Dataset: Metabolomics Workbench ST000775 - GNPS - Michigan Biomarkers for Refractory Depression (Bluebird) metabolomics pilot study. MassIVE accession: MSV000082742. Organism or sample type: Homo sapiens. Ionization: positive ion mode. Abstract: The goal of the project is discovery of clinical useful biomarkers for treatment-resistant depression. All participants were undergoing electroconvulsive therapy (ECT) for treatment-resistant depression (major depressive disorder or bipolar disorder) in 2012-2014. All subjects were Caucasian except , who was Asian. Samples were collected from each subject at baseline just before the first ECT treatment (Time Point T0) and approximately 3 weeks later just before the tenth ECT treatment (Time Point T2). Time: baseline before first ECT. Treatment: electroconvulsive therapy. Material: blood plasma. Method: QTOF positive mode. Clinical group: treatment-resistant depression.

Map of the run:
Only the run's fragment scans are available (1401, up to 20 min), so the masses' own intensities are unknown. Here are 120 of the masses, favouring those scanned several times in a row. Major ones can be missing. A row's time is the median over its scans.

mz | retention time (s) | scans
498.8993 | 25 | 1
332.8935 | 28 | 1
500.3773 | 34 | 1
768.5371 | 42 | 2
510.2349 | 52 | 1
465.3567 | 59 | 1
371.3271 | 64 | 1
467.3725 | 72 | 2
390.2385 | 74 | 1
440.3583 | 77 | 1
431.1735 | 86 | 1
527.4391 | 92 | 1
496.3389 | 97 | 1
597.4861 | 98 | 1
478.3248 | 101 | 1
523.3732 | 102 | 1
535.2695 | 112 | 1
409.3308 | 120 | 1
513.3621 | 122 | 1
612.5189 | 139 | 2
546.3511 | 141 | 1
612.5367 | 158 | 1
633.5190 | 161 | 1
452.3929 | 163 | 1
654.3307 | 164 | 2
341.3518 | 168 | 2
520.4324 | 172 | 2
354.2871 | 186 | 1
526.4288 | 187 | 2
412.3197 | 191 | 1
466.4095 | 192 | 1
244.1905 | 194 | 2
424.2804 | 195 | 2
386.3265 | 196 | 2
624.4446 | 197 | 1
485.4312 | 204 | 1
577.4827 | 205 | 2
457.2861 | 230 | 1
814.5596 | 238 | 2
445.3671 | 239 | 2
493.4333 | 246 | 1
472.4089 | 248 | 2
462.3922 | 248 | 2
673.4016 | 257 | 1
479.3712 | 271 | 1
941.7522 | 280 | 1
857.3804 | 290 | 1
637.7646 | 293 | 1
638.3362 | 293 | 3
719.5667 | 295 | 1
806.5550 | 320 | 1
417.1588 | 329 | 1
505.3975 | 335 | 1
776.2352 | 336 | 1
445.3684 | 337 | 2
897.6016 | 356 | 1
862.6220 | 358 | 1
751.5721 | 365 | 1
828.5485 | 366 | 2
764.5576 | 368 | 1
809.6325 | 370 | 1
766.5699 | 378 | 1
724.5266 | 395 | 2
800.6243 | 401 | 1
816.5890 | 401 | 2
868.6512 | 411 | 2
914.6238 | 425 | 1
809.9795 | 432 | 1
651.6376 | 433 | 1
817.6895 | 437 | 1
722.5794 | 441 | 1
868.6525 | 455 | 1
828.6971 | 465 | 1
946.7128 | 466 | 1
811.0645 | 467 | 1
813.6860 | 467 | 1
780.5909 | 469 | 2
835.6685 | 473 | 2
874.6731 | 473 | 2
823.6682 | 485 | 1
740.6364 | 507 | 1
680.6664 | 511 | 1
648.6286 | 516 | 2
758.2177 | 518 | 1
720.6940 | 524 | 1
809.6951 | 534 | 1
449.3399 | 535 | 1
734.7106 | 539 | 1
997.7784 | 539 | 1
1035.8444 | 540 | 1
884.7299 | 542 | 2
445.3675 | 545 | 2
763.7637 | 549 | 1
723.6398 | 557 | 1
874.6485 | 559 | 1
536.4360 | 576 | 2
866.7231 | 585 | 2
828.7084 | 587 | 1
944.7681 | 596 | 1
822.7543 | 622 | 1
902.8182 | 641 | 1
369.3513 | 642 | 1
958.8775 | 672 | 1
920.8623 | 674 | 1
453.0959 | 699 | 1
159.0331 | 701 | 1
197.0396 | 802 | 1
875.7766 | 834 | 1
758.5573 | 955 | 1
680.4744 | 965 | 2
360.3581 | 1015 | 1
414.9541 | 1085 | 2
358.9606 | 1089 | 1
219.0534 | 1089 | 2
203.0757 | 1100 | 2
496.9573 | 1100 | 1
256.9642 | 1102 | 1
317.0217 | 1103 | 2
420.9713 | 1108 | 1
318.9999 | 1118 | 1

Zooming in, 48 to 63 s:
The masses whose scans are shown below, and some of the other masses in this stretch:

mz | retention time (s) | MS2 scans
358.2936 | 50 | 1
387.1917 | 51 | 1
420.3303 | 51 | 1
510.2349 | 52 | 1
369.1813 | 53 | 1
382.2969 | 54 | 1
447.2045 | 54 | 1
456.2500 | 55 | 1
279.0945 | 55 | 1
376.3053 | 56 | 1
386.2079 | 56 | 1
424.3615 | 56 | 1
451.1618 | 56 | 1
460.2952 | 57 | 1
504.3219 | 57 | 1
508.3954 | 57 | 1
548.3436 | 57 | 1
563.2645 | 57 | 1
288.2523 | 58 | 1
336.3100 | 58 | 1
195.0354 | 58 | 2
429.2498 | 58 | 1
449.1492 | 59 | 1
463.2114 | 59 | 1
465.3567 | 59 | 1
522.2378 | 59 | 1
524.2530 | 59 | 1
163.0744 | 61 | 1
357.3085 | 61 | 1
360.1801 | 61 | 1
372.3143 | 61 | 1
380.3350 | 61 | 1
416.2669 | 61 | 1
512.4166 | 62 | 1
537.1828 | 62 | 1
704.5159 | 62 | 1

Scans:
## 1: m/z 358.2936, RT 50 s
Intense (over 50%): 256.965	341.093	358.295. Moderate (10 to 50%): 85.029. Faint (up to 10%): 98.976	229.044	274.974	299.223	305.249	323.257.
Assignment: Composition C20H40NO4+; not identified further. Some main peaks are unassigned, so the spectrum may be mixed.

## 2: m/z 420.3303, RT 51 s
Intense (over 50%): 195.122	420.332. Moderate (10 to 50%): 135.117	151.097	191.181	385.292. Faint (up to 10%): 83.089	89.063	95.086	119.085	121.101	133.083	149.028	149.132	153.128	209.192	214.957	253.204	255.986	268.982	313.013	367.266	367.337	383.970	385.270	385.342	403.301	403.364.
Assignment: Likely formula C22H42O6 ([M+NH4]+, ion C22H46NO6+).
Assigned peaks:
420.332: C22H46NO6+ (precursor)
209.192: C14H25O+
195.122: C8H19O5+
191.181: C14H23+
153.128: C10H17O+
151.097: C6H15O4+
149.132: C11H17+
135.117: C10H15+
121.101: C9H13+
119.085: C9H11+
95.086: C7H11+

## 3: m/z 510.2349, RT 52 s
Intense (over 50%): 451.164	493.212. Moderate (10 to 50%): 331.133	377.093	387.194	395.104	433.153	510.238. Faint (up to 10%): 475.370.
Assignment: Neutral losses: NH3 to 493.212, C3H9N to 451.164.

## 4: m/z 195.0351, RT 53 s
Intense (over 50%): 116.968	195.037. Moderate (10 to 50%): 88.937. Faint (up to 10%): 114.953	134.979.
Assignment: Likely inorganic or metal-containing ion.

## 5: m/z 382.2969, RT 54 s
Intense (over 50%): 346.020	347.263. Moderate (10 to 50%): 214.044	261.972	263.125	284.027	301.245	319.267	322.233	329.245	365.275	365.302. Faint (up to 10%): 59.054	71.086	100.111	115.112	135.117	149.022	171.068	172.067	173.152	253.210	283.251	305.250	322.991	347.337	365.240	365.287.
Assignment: Fragments with one fitting formula: 135.117 C10H15+, 100.111 C6H14N+, 71.086 C5H11+.

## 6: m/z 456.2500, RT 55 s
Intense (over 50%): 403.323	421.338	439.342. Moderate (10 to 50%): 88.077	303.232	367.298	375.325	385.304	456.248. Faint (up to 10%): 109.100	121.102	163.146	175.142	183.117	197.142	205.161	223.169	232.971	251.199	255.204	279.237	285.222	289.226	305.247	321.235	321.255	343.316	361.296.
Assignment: Fragments with one fitting formula: 121.102 C9H13+, 88.077 C4H10NO+.

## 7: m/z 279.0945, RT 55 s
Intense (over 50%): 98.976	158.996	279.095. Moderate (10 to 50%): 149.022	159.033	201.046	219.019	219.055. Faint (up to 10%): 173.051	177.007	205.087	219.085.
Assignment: Composition C18H16OP+; not identified further. Some main peaks are unassigned, so the spectrum may be mixed.

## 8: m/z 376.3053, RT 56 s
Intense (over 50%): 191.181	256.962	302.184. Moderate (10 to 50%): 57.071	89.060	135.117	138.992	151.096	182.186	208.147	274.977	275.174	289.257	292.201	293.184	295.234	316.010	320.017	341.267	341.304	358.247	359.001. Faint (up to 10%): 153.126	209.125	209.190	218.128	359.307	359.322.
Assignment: Tentative composition C20H42NO5+.

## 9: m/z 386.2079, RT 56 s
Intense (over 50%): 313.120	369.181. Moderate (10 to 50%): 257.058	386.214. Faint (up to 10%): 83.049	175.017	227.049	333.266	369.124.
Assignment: Tentative composition C19H33NO5P+.
Assigned peaks:
386.214: C19H33NO5P+ (precursor)
369.181: C19H30O5P+ (loss of NH3)
313.120: C15H22O5P+ (loss of C4H11N)
257.058: C11H14O5P+ (loss of C8H19N)
83.049: C5H7O+

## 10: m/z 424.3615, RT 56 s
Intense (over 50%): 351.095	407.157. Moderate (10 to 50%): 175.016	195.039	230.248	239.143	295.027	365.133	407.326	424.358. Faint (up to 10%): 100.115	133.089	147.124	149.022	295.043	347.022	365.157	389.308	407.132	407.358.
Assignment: Tentative composition C22H50NO6+. The call may need more than this one scan. Some main peaks are unassigned, so the spectrum may be mixed.

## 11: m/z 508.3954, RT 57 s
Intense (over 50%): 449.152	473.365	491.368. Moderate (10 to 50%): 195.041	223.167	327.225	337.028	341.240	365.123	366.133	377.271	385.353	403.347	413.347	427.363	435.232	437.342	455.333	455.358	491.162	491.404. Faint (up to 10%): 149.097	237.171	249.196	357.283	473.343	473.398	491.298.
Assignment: Tentative composition C30H54NO5+. The call may need more than this one scan.

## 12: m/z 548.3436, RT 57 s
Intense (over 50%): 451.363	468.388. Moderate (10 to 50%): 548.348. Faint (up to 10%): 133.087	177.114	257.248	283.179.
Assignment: Tentative composition C24H54NO10S+.

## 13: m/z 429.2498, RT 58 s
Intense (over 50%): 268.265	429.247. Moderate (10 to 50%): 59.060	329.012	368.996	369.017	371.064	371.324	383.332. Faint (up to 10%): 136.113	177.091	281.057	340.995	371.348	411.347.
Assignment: Fragments with one fitting formula: 136.113 C9H14N+, 59.060 C2H7N2+.

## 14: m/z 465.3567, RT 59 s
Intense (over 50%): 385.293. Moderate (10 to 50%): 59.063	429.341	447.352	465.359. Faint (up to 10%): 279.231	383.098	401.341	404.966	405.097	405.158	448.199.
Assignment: Tentative composition C28H49O5+. This scan alone may not settle the call.
Assigned peaks:
465.359: C28H49O5+ (precursor)
401.341: C27H45O2+ (loss of CH2O2 + H2O)
385.293: C22H41O5+ (loss of C6H8)
279.231: C18H31O2+ (loss of C10H18O3)

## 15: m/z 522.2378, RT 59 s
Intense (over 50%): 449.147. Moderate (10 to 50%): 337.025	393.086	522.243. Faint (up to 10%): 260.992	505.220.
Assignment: Ranked ion formulas (unconfirmed): C23H40NO10S+, score 0.13.

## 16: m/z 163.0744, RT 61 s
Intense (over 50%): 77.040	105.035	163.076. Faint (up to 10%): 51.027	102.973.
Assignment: Likely formula C10H10O2 ([M+H]+, ion C10H11O2+). This scan alone may not settle the call.
Assigned peaks:
163.076: C10H11O2+ (precursor)
105.035: C7H5O+ (loss of C3H6O)
Chance of each structure for C10H10O2 [M+H]+:
Benzoylacetone, CC(=O)CC(=O)c1ccccc1, p=0.29
Allyl benzoate, C=CCOC(=O)c1ccccc1, p=0.06
cyclopropyl benzoate, O=C(OC1CC1)c1ccccc1, p=0.06
not listed, p=0.59

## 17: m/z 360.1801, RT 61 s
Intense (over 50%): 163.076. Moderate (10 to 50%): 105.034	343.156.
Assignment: Tentatively Di(propylene glycol) dibenzoate, CC(COCC(C)OC(=O)c1ccccc1)OC(=O)c1ccccc1 or a related isomer (C20H22O5, [M+NH4]+).
Assigned peaks:
343.156: C20H23O5+ (loss of NH3)
163.076: C10H11O2+ (loss of C10H15NO3)
105.034: C7H5O+
Chance of each structure for C20H22O5 [M+NH4]+:
Di(propylene glycol) dibenzoate, CC(COCC(C)OC(=O)c1ccccc1)OC(=O)c1ccccc1, p=0.40
3-(3-benzoyloxypropoxy)propyl benzoate, O=C(OCCCOCCCOC(=O)c1ccccc1)c1ccccc1, p=0.08
2-(2-benzoyloxypropoxy)propyl benzoate, CC(COC(=O)c1ccccc1)OCC(C)OC(=O)c1ccccc1, p=0.04
2-(1-benzoyloxypropan-2-yloxy)propyl benzoate, CC(COC(=O)c1ccccc1)OC(C)COC(=O)c1ccccc1, p=0.03
not listed, p=0.45

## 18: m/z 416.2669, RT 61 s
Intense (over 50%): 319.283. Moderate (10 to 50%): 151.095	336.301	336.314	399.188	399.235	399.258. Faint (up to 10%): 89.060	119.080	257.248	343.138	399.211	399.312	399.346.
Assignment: Neutral losses: HPO3 to 336.301. Fragments with one fitting formula: 89.060 C4H9O2+.

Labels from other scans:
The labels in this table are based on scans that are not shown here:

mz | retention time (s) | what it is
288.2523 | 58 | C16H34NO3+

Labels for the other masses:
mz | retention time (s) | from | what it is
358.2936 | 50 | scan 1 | probably C20H40NO4+ (the spectrum may be mixed)
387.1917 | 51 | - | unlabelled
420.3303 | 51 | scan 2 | probably C22H42O6 [M+NH4]+
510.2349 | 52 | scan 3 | unlabelled
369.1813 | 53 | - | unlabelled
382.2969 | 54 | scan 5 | unlabelled
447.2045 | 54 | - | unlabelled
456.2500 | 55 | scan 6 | unlabelled
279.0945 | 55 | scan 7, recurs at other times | probably C18H16OP+ (the spectrum may be mixed) (perhaps background, or a peak's tail)
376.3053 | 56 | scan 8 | tentatively C20H42NO5+
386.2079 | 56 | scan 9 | tentatively C19H33NO5P+
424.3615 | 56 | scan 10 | tentatively C22H50NO6+ (the spectrum may be mixed)
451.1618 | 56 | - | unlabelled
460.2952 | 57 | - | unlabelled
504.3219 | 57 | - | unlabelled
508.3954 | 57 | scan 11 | tentatively C30H54NO5+
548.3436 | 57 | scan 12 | tentatively C24H54NO10S+
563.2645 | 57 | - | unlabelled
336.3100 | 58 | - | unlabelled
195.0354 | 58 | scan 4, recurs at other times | probably an inorganic or metal-containing ion (perhaps background, or a peak's tail)
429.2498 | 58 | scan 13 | unlabelled
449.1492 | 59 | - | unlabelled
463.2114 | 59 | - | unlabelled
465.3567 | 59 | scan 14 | tentatively C28H49O5+
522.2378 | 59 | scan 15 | unlabelled
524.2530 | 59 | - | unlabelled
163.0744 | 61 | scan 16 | probably C10H10O2 [M+H]+
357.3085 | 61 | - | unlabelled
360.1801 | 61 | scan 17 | tentatively Di(propylene glycol) dibenzoate or an isomer, C20H22O5 [M+NH4]+, usually a lab contaminant
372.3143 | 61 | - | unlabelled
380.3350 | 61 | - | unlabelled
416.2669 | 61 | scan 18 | unlabelled
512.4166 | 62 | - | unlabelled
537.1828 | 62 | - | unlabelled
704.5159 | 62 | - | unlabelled